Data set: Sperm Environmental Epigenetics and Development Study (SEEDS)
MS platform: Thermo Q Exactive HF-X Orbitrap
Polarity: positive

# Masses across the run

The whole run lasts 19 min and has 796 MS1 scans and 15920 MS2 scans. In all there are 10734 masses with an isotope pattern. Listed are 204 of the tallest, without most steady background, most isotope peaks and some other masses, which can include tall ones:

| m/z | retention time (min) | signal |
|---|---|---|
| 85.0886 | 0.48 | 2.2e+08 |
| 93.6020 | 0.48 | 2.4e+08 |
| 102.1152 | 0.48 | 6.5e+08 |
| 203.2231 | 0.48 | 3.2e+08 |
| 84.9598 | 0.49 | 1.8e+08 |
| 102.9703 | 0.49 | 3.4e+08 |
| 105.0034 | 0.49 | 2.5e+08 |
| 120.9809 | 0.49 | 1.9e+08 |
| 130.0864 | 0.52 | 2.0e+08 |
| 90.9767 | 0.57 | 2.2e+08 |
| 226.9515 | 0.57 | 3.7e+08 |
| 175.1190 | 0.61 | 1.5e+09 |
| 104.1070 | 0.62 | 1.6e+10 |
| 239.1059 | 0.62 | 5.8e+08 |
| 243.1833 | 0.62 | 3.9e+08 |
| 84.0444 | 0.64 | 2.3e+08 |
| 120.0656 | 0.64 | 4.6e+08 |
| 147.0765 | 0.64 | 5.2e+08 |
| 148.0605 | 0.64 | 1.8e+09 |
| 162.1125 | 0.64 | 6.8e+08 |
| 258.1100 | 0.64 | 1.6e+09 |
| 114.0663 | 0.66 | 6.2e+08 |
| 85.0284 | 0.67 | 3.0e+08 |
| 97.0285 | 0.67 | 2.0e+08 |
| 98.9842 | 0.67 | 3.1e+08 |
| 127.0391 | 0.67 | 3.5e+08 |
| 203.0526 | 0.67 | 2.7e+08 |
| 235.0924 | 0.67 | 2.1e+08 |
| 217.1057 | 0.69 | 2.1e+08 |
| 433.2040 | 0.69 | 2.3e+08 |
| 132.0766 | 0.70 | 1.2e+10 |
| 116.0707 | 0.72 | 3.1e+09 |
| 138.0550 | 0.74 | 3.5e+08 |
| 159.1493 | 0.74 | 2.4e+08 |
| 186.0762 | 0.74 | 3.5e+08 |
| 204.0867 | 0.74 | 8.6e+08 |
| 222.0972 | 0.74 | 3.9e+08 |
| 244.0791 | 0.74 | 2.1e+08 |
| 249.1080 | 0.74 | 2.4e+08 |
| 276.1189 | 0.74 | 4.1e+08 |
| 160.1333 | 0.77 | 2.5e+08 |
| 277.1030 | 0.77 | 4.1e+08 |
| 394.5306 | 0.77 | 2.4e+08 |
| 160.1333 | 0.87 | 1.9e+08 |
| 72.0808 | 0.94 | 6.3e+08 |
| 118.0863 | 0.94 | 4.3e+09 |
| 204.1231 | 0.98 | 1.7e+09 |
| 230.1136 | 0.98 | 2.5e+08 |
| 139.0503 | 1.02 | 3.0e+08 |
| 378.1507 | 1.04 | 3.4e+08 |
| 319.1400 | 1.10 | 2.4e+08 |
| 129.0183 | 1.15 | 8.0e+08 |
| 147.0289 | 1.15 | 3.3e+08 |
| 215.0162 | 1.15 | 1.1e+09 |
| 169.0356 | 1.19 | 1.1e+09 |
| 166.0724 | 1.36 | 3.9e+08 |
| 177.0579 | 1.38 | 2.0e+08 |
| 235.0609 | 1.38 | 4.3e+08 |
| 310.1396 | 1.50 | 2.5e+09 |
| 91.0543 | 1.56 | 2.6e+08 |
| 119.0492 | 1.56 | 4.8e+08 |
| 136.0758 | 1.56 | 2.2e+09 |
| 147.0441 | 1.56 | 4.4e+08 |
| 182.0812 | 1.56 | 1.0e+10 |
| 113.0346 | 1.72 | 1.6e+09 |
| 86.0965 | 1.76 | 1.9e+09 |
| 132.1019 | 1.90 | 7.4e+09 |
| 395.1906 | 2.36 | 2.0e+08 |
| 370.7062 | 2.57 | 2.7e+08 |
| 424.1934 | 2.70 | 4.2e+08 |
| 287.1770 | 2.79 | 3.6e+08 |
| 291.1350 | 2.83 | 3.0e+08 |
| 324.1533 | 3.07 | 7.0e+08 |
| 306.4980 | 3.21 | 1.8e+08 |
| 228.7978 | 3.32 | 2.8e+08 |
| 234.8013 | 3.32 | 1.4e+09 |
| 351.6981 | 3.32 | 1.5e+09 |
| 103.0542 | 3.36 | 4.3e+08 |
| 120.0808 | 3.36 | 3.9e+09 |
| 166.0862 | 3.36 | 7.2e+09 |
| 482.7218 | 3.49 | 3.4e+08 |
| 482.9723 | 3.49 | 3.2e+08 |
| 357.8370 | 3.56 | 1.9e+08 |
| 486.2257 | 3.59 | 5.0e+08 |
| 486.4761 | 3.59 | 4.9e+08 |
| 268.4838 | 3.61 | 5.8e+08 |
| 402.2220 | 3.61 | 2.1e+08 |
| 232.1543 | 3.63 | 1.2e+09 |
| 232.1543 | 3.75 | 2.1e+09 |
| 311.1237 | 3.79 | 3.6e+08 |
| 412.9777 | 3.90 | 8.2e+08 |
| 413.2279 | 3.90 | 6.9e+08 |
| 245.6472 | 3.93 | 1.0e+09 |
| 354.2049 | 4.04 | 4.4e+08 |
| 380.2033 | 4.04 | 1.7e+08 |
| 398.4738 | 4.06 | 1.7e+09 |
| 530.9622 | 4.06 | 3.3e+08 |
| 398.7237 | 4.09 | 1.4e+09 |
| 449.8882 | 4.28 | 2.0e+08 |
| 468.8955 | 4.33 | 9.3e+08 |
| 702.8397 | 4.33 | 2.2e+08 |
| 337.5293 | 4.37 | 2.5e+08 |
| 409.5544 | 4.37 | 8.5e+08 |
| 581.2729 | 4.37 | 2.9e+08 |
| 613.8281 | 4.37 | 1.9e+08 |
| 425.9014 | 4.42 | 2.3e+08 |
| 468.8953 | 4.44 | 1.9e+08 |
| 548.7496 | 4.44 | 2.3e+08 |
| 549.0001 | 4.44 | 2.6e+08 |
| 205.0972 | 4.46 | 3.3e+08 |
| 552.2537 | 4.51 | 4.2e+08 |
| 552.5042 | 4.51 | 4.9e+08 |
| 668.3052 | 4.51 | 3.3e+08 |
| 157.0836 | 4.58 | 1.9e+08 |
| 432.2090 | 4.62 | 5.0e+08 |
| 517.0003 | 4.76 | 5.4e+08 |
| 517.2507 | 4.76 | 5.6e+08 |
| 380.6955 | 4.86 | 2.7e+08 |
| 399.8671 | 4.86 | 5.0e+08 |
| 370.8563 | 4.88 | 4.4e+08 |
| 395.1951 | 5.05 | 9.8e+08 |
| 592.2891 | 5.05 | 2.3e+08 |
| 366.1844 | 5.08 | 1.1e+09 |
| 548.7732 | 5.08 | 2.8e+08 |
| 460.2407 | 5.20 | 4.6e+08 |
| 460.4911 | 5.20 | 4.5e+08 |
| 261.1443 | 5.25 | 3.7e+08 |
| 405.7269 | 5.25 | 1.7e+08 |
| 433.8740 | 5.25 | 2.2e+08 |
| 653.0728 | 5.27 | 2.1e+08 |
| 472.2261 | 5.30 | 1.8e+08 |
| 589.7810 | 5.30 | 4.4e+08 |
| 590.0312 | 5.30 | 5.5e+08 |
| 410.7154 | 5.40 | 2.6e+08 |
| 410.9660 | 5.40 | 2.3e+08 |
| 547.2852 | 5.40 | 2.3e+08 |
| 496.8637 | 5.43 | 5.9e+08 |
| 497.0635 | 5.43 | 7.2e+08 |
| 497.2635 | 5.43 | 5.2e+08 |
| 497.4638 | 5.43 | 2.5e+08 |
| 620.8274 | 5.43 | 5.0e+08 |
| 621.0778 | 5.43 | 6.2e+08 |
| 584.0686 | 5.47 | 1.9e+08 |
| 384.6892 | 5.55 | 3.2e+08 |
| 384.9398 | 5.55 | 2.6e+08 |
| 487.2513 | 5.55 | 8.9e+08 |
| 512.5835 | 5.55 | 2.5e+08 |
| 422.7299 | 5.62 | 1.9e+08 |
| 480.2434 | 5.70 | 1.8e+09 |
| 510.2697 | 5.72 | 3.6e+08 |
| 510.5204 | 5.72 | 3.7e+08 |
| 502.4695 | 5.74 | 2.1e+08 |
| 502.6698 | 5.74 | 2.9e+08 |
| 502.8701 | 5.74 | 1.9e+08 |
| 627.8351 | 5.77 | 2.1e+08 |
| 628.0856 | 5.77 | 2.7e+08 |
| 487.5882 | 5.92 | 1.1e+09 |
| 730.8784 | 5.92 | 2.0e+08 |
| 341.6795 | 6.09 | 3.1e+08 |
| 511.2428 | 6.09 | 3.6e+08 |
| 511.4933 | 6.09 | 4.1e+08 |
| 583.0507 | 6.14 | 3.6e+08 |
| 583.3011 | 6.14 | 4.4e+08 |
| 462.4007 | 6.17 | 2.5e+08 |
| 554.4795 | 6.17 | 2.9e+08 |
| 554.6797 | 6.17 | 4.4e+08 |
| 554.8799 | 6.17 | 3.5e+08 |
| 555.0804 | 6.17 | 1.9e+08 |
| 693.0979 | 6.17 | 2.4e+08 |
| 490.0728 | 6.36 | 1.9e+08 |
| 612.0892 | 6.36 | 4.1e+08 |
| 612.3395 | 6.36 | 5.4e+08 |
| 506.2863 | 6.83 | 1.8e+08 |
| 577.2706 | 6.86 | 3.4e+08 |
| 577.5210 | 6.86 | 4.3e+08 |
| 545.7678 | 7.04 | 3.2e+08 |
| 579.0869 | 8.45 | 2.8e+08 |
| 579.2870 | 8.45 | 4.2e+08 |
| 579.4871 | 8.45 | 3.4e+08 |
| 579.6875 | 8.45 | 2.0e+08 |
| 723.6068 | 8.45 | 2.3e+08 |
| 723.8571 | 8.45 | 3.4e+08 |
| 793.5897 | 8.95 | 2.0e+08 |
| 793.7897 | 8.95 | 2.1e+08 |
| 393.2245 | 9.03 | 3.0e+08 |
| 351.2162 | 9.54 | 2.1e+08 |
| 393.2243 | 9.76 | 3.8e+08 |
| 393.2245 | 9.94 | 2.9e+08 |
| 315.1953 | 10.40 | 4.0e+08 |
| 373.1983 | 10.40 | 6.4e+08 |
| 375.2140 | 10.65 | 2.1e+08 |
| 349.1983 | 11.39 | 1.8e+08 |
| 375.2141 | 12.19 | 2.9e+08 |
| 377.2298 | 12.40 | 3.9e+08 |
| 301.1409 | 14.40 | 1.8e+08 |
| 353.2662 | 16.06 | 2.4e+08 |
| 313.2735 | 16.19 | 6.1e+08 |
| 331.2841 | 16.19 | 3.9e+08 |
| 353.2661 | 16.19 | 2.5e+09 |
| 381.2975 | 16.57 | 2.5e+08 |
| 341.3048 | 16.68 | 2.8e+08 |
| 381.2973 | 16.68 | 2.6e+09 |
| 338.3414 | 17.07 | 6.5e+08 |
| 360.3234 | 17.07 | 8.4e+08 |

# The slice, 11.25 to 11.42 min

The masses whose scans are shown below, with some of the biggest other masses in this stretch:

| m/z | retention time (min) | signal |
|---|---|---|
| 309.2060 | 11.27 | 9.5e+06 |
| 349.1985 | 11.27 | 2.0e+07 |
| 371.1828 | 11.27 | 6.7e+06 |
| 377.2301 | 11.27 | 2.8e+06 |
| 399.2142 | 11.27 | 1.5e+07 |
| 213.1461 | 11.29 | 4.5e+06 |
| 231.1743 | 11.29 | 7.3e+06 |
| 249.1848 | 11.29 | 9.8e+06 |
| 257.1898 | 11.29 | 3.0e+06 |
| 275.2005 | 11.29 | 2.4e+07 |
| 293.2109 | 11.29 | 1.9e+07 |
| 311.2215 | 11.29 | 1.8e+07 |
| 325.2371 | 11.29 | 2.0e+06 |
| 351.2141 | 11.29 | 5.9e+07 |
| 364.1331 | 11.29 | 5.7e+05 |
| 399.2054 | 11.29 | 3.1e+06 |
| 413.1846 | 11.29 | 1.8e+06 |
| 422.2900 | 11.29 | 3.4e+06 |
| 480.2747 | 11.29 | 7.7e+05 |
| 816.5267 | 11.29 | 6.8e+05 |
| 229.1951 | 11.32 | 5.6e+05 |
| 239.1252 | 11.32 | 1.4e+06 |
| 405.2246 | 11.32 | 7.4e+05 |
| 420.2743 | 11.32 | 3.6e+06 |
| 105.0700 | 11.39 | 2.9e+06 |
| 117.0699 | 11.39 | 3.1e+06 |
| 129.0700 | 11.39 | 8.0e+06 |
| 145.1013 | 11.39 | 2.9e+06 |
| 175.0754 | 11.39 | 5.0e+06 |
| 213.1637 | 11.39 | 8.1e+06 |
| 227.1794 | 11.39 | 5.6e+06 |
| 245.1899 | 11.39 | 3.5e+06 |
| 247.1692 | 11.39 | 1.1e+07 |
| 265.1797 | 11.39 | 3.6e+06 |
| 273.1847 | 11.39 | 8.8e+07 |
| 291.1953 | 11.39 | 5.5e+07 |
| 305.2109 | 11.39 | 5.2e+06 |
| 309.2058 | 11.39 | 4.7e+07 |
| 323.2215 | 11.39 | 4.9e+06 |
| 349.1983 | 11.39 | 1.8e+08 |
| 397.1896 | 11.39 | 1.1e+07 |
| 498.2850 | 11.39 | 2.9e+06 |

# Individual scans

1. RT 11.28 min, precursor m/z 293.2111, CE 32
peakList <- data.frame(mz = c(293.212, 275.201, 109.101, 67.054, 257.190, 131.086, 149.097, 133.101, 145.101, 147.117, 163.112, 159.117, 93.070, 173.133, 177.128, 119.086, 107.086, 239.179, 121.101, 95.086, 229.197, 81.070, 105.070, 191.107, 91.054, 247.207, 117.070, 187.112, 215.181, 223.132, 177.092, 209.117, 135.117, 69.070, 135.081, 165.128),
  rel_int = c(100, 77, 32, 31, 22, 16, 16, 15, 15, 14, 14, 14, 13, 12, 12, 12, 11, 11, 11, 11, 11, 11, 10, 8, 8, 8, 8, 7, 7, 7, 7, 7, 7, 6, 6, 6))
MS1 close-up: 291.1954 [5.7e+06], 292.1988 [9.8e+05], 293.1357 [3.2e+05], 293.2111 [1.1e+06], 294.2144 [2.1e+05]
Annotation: Composition C18H29O3+; not identified further. (p = 1.00).
Assigned peaks:
  293.212: precursor
  275.201: C18H27O2+
  257.190: C18H25O+
  239.179: C18H23+
  223.132: C13H19O3+
  209.117: C12H17O3+
  191.107: C12H15O2+
  177.128: C12H17O+
  177.092: C11H13O2+
  173.133: C13H17+
  165.128: C11H17O+
  163.112: C11H15O+
  159.117: C12H15+
  149.097: C10H13O+
  147.117: C11H15+
  145.101: C11H13+
  135.117: C10H15+
  135.081: C9H11O+
  133.101: C10H13+
  131.086: C10H11+
  121.101: C9H13+
  119.086: C9H11+
  117.070: C9H9+
  109.101: C8H13+
  107.086: C8H11+
  105.070: C8H9+
  95.086: C7H11+
  93.070: C7H9+
  91.054: C7H7+
  81.070: C6H9+
  69.070: C5H9+
  67.054: C5H7+

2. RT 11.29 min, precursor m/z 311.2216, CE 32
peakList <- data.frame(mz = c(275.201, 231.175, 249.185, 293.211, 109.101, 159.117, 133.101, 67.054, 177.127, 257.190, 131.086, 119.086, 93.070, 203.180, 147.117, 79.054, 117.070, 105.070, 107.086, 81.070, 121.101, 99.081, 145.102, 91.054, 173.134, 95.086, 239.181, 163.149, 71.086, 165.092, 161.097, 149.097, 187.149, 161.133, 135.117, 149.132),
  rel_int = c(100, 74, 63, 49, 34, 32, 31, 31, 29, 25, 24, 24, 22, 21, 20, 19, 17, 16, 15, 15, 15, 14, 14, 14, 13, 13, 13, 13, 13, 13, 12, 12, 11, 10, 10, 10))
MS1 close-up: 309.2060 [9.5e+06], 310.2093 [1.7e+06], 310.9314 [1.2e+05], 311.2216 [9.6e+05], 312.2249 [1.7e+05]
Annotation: Composition C18H31O4+; not identified further. (p = 1.00).
Assigned peaks:
  293.211: C18H29O3+
  275.201: C18H27O2+
  257.190: C18H25O+
  249.185: C16H25O2+
  239.181: C18H23+
  231.175: C16H23O+
  203.180: C15H23+
  177.127: C12H17O+
  165.092: C10H13O2+
  163.149: C12H19+
  161.133: C12H17+
  161.097: C11H13O+
  159.117: C12H15+
  149.132: C11H17+
  149.097: C10H13O+
  147.117: C11H15+
  145.102: C11H13+
  135.117: C10H15+
  133.101: C10H13+
  131.086: C10H11+
  121.101: C9H13+
  119.086: C9H11+
  117.070: C9H9+
  109.101: C8H13+
  107.086: C8H11+
  105.070: C8H9+
  99.081: C6H11O+
  95.086: C7H11+
  93.070: C7H9+
  91.054: C7H7+
  81.070: C6H9+
  79.054: C6H7+
  71.086: C5H11+
  67.054: C5H7+

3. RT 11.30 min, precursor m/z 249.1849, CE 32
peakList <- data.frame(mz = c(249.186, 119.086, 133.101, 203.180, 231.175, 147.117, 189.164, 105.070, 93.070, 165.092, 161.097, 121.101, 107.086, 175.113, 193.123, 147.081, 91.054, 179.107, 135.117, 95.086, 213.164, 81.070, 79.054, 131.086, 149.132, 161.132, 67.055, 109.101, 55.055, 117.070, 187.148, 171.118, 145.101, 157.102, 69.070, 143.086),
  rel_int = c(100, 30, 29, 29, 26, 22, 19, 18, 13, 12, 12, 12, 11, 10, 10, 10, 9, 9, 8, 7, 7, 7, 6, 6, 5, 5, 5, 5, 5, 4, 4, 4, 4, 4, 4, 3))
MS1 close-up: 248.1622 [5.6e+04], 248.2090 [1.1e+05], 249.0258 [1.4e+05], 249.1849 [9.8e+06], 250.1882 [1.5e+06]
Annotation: Elutes with scan 2, whose fragments include this mass, so it may be a piece formed before the scan. Without that clue: Composition C16H25O2+; not identified further. (p = 1.00).
Assigned peaks:
  249.186: precursor
  231.175: C16H23O+
  213.164: C16H21+
  203.180: C15H23+
  193.123: C12H17O2+
  189.164: C14H21+
  187.148: C14H19+
  179.107: C11H15O2+
  171.118: C13H15+
  165.092: C10H13O2+
  161.132: C12H17+
  161.097: C11H13O+
  149.132: C11H17+
  147.117: C11H15+
  147.081: C10H11O+
  145.101: C11H13+
  135.117: C10H15+
  133.101: C10H13+
  131.086: C10H11+
  121.101: C9H13+
  119.086: C9H11+
  117.070: C9H9+
  109.101: C8H13+
  107.086: C8H11+
  105.070: C8H9+
  95.086: C7H11+
  93.070: C7H9+
  91.054: C7H7+
  81.070: C6H9+
  79.054: C6H7+
  69.070: C5H9+
  67.055: C5H7+
  55.055: C4H7+

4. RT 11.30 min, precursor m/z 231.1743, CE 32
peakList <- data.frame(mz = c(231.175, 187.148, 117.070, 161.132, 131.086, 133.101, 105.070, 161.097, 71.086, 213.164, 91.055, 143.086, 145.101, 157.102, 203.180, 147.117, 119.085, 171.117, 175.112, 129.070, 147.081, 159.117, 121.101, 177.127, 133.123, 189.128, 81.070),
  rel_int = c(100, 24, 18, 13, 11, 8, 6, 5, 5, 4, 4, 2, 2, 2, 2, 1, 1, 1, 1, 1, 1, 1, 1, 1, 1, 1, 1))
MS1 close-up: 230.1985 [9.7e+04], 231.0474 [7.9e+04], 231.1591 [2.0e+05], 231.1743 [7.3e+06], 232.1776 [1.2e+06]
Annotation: Comes out with scan 2, whose fragments include this mass, so it may be a piece formed before the scan. Going by this scan only: Composition C16H23O+; not identified further. (p = 1.00).
Assigned peaks:
  231.175: precursor
  213.164: C16H21+
  203.180: C15H23+
  187.148: C14H19+
  175.112: C12H15O+
  171.117: C13H15+
  161.132: C12H17+
  161.097: C11H13O+
  147.117: C11H15+
  145.101: C11H13+
  143.086: C11H11+
  133.101: C10H13+
  131.086: C10H11+
  129.070: C10H9+
  119.085: C9H11+
  117.070: C9H9+
  105.070: C8H9+
  91.055: C7H7+
  71.086: C5H11+

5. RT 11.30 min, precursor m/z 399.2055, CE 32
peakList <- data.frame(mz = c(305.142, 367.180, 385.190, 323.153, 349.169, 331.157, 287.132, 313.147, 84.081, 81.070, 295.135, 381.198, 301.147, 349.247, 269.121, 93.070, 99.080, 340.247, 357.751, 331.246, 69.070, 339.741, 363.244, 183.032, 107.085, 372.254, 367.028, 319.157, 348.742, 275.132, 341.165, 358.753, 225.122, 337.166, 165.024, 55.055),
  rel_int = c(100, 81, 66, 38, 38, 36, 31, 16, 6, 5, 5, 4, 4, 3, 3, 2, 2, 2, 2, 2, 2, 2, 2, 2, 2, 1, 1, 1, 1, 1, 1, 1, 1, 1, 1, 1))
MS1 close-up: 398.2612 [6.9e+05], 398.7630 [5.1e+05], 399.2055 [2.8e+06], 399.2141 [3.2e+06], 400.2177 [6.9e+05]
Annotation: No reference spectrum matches. Candidate ion formulas, none certain: C18H31N4O4S+ 0.24. Precursor loses CH4O to 367.180. By mass alone: 84.081 C5H10N+, 81.070 C6H9+. The spectrum may be mixed.

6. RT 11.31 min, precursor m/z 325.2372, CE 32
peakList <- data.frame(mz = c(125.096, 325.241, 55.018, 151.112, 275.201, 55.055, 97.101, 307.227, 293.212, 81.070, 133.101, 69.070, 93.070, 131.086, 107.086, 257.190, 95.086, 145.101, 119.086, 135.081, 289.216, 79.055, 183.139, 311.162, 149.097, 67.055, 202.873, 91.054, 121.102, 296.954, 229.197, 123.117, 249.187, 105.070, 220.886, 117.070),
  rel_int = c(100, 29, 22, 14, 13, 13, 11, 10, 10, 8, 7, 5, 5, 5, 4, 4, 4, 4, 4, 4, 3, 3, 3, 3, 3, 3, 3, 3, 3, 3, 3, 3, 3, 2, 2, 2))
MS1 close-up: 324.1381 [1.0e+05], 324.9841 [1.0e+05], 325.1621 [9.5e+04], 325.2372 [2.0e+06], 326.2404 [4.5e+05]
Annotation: A weak lead: FA 18:3;O2 methyl ester, C19H32O4, [M+H]+. (p = 0.56).
Assigned peaks:
  325.241: precursor
  307.227: C19H31O3+
  293.212: C18H29O3+
  275.201: C18H27O2+
  257.190: C18H25O+
  151.112: C10H15O+
  133.101: C10H13+
  131.086: C10H11+
  125.096: C8H13O+
  107.086: C8H11+
  97.101: C7H13+
  95.086: C7H11+
  93.070: C7H9+
  81.070: C6H9+
  69.070: C5H9+
  55.055: C4H7+
  55.018: C3H3O+

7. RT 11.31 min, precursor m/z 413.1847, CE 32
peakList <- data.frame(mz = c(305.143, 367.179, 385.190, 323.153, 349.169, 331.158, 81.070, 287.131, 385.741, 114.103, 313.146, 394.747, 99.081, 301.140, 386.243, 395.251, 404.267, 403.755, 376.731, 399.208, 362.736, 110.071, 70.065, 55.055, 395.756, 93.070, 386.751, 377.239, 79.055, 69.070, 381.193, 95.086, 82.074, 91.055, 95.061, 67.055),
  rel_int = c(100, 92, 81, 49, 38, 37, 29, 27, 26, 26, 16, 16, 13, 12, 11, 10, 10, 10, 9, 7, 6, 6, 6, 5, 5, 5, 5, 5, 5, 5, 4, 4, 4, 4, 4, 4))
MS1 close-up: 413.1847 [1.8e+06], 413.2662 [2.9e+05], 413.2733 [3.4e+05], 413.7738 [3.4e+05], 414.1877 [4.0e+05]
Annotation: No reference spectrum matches. Candidate ion formulas, none certain: C17H33O9S+ 0.13; C18H29N4O5S+ 0.11. Precursor loses CO to 385.190, CH2O2 to 367.179, CH2O2 + H2O to 349.169. By mass alone: 114.103 C5H12N3+, 110.071 C5H8N3+, 99.081 C6H11O+, 81.070 C6H9+, 70.065 C4H8N+, 55.055 C4H7+.

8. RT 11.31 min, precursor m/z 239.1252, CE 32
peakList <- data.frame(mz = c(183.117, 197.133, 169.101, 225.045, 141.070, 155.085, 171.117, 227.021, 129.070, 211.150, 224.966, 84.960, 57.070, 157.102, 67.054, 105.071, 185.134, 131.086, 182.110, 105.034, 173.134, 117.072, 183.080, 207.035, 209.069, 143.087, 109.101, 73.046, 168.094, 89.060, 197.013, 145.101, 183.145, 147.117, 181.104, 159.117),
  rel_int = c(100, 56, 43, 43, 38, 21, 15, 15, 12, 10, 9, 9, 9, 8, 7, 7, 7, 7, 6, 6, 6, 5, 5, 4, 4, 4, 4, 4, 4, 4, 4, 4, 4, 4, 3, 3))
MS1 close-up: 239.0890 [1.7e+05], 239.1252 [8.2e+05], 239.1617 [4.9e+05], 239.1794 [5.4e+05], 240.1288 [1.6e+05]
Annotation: Likely siloxane background ion. A better scan would help confirm this. (p = 0.93) The spectrum may be mixed.

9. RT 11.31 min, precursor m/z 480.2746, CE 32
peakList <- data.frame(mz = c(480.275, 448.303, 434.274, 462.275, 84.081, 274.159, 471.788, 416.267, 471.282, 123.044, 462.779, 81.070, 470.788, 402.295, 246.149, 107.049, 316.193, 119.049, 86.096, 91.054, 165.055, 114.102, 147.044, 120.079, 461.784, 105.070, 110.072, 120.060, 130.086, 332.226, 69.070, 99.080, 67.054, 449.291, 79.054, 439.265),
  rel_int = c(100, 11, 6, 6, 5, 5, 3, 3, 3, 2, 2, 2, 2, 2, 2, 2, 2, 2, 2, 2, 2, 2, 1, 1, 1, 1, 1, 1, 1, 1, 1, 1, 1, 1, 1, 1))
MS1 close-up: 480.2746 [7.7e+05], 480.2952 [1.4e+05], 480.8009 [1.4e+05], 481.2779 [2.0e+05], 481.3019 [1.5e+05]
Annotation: Best ion formula, uncertain: C29H38NO5+. Another ion of the same compound would help confirm this.

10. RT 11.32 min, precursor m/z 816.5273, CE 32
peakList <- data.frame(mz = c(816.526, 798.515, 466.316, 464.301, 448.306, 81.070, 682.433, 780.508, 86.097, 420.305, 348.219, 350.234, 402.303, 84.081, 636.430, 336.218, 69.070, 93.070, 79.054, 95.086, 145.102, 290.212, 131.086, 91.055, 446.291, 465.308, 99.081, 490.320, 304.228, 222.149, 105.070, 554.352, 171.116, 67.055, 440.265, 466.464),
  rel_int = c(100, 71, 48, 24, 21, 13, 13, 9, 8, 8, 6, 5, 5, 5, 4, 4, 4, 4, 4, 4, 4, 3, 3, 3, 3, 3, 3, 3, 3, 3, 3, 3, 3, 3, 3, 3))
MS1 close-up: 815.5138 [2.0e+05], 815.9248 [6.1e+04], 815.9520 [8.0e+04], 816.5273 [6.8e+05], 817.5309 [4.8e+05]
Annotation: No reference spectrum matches. No confident formula. Precursor loses 2 H2O to 780.508. By mass alone: 145.102 C11H13+, 95.086 C7H11+, 93.070 C7H9+, 86.097 C5H12N+, 84.081 C5H10N+, 81.070 C6H9+, 79.054 C6H7+, 69.070 C5H9+.

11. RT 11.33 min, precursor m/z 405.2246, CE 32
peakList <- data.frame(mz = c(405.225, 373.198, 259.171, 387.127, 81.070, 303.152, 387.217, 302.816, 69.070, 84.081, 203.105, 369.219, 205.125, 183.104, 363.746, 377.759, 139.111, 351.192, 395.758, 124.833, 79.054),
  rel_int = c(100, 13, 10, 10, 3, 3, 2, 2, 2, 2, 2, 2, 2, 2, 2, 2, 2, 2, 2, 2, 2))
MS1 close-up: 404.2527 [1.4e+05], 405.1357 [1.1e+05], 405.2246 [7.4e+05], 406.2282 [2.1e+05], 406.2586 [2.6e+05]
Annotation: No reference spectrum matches. No confident formula. Precursor loses CH4O to 373.198. By mass alone: 84.081 C5H10N+, 81.070 C6H9+, 79.054 C6H7+, 69.070 C5H9+.

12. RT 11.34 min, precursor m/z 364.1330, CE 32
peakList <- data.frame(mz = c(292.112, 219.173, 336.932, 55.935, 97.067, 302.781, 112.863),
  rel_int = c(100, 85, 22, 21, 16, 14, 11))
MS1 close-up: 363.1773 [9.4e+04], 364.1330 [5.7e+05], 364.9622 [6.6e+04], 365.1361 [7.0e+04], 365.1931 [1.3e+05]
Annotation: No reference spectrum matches. Candidate ion formulas, none certain: C17H22N3O4S+ 0.22.

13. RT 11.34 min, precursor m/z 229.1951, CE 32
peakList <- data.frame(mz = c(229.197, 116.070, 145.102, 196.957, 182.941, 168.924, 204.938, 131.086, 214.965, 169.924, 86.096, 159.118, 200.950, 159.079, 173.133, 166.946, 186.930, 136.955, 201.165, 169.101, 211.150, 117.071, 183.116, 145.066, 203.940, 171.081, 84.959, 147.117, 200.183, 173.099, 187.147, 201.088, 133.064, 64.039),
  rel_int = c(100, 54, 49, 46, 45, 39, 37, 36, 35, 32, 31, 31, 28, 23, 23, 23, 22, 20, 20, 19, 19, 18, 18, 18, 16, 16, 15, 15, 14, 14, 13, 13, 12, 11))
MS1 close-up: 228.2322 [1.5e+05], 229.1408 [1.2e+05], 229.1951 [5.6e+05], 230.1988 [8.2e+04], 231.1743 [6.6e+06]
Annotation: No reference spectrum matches. No confident formula. Precursor loses C3H6 to 187.147, C4H8 to 173.133. By mass alone: 173.133 C13H17+, 147.117 C11H15+, 145.102 C11H13+, 131.086 C10H11+.

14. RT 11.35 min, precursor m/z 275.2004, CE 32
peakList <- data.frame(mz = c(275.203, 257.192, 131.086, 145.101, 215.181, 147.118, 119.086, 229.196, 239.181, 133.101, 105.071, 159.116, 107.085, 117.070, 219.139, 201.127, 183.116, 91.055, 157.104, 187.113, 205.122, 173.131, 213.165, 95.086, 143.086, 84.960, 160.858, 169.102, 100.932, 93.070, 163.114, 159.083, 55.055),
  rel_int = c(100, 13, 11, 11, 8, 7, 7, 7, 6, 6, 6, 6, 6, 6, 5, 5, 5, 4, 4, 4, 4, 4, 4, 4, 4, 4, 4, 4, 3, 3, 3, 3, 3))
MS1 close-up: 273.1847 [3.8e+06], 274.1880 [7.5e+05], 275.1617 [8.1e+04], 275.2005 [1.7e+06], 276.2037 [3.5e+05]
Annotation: Elutes with scan 2, and the two masses fit one molecule, C18H30O4, as [M+H]+ there and [M+H-2H2O]+ here. Without that clue: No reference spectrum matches. No confident formula. Precursor loses 2 H2O to 239.181, CH2O2 to 229.196, C4H8 to 219.139. By mass alone: 159.116 C12H15+, 145.101 C11H13+, 133.101 C10H13+, 131.086 C10H11+, 117.070 C9H9+, 107.085 C8H11+, 105.071 C8H9+, 95.086 C7H11+, 93.070 C7H9+, 91.055 C7H7+, 55.055 C4H7+.

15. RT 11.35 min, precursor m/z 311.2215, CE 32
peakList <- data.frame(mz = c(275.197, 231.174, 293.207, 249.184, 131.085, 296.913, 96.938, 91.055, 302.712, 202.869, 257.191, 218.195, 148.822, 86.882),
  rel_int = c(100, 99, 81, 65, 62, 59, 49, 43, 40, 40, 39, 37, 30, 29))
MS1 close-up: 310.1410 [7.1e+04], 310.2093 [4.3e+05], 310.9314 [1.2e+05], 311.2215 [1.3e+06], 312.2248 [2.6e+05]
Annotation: Best ion formula, uncertain: C18H31O4+.

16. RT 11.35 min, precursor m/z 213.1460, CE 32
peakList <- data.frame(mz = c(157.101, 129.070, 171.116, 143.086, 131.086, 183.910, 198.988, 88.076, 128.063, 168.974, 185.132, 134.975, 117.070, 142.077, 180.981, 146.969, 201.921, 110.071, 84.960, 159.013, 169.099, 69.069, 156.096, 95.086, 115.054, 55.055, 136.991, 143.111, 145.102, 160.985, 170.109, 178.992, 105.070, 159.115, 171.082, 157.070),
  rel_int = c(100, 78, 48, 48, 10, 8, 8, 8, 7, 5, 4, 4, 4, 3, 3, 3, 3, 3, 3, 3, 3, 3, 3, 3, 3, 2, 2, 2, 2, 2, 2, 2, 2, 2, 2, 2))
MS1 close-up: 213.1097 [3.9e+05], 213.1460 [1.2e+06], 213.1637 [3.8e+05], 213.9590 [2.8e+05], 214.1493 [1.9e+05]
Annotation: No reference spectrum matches. No confident formula. The spectrum may be mixed.

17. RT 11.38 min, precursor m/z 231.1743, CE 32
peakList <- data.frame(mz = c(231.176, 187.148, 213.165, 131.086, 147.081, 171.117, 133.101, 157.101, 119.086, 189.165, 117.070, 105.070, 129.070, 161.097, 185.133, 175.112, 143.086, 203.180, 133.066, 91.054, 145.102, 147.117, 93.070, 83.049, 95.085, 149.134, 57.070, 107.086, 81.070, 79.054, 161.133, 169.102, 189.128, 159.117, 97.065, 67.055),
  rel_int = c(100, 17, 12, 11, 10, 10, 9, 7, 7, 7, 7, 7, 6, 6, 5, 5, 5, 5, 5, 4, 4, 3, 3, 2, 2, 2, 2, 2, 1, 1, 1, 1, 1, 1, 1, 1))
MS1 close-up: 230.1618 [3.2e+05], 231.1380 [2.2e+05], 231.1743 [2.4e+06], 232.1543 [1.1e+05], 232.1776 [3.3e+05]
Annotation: Appears at about the same time as scan 2, which has this ion among its fragments, so it may be a piece formed before the scan. Without that clue: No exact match. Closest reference: 5-hydroxyculmorin, CC1(C)C(O)CCC2(C)C3C(O)CC2(C)C(O)C31 ([M+H-2H2O]+ 219.1743), shifted by +12.0000 (+C). Ion formula C16H23O+. The link is tentative.
Assigned peaks:
  231.176: precursor
  213.165: C16H21+
  203.180: C15H23+
  189.165: C14H21+
  189.128: C13H17O+
  187.148: C14H19+
  185.133: C14H17+
  175.112: C12H15O+
  171.117: C13H15+
  161.133: C12H17+
  161.097: C11H13O+
  159.117: C12H15+
  157.101: C12H13+
  147.117: C11H15+
  147.081: C10H11O+
  145.102: C11H13+
  143.086: C11H11+
  133.101: C10H13+
  133.066: C9H9O+
  131.086: C10H11+
  129.070: C10H9+
  119.086: C9H11+
  117.070: C9H9+
  107.086: C8H11+
  105.070: C8H9+
  97.065: C6H9O+
  95.085: C7H11+
  93.070: C7H9+
  91.054: C7H7+
  83.049: C5H7O+
  81.070: C6H9+
  79.054: C6H7+
  67.055: C5H7+

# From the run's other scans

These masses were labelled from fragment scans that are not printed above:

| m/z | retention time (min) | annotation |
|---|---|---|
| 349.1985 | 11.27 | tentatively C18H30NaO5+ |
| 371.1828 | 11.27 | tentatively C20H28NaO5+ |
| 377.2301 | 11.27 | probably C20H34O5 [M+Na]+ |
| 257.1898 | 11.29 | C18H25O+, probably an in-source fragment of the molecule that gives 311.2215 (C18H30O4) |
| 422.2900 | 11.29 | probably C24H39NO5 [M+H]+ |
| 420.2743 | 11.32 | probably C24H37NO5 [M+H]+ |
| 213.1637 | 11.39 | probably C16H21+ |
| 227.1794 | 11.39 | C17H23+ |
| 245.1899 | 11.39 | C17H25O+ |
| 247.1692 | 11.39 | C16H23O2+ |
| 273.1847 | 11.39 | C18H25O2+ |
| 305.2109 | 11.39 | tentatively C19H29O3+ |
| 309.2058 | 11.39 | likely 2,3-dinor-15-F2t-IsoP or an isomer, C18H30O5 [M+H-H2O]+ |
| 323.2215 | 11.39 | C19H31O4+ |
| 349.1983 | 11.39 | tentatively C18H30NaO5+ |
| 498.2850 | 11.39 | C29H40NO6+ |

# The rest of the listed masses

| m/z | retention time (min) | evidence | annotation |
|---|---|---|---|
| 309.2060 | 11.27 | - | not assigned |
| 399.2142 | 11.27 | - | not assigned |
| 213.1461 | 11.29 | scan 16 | not assigned |
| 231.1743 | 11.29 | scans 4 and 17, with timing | C16H23O+, probably an in-source fragment of the molecule that gives 311.2215 (C18H30O4) |
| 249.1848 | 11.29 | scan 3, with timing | C16H25O2+, probably an in-source fragment of the molecule that gives 311.2215 (C18H30O4) |
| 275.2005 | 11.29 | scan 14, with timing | probably [M+H-2H2O]+ of the molecule that gives 311.2215 (C18H30O4) |
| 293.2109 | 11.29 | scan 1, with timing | probably [M+H-H2O]+ of the molecule that gives 311.2215 (C18H30O4) |
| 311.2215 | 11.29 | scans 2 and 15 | C18H31O4+, which with 293.2109, 275.2005, 231.1743, 249.1848 and 257.1898 fits [M+H]+ of C18H30O4 |
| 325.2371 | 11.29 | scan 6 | tentatively FA 18:3;O2 methyl ester, C19H32O4 [M+H]+ |
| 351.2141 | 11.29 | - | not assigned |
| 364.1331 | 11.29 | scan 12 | not assigned |
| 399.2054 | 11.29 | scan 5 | not assigned |
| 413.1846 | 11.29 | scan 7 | not assigned |
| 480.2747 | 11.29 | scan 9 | tentatively C29H38NO5+ |
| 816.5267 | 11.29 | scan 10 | not assigned |
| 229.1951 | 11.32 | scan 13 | not assigned |
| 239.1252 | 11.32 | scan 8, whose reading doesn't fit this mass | not assigned |
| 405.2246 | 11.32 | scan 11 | not assigned |
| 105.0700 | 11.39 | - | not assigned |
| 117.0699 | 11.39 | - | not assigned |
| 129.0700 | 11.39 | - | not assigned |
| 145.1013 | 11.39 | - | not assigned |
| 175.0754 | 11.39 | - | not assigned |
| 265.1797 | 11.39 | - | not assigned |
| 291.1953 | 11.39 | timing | probably [M+H-2H2O]+ of the molecule that gives 309.2058 (likely 2,3-dinor-15-F2t-IsoP or an isomer) |
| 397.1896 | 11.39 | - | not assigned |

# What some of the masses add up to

- At 11.29 min, 6 masses probably come from one molecule, C18H30O4: 311.2215 [M+H]+, 293.2109 [M+H-H2O]+, 275.2005 [M+H-2H2O]+, 231.1743 fragment, 249.1848 fragment and 257.1898 fragment.
- At 11.39 min, 2 masses probably come from one molecule, likely 2,3-dinor-15-F2t-IsoP or an isomer (C18H30O5): 309.2058 [M+H-H2O]+ and 291.1953 [M+H-2H2O]+.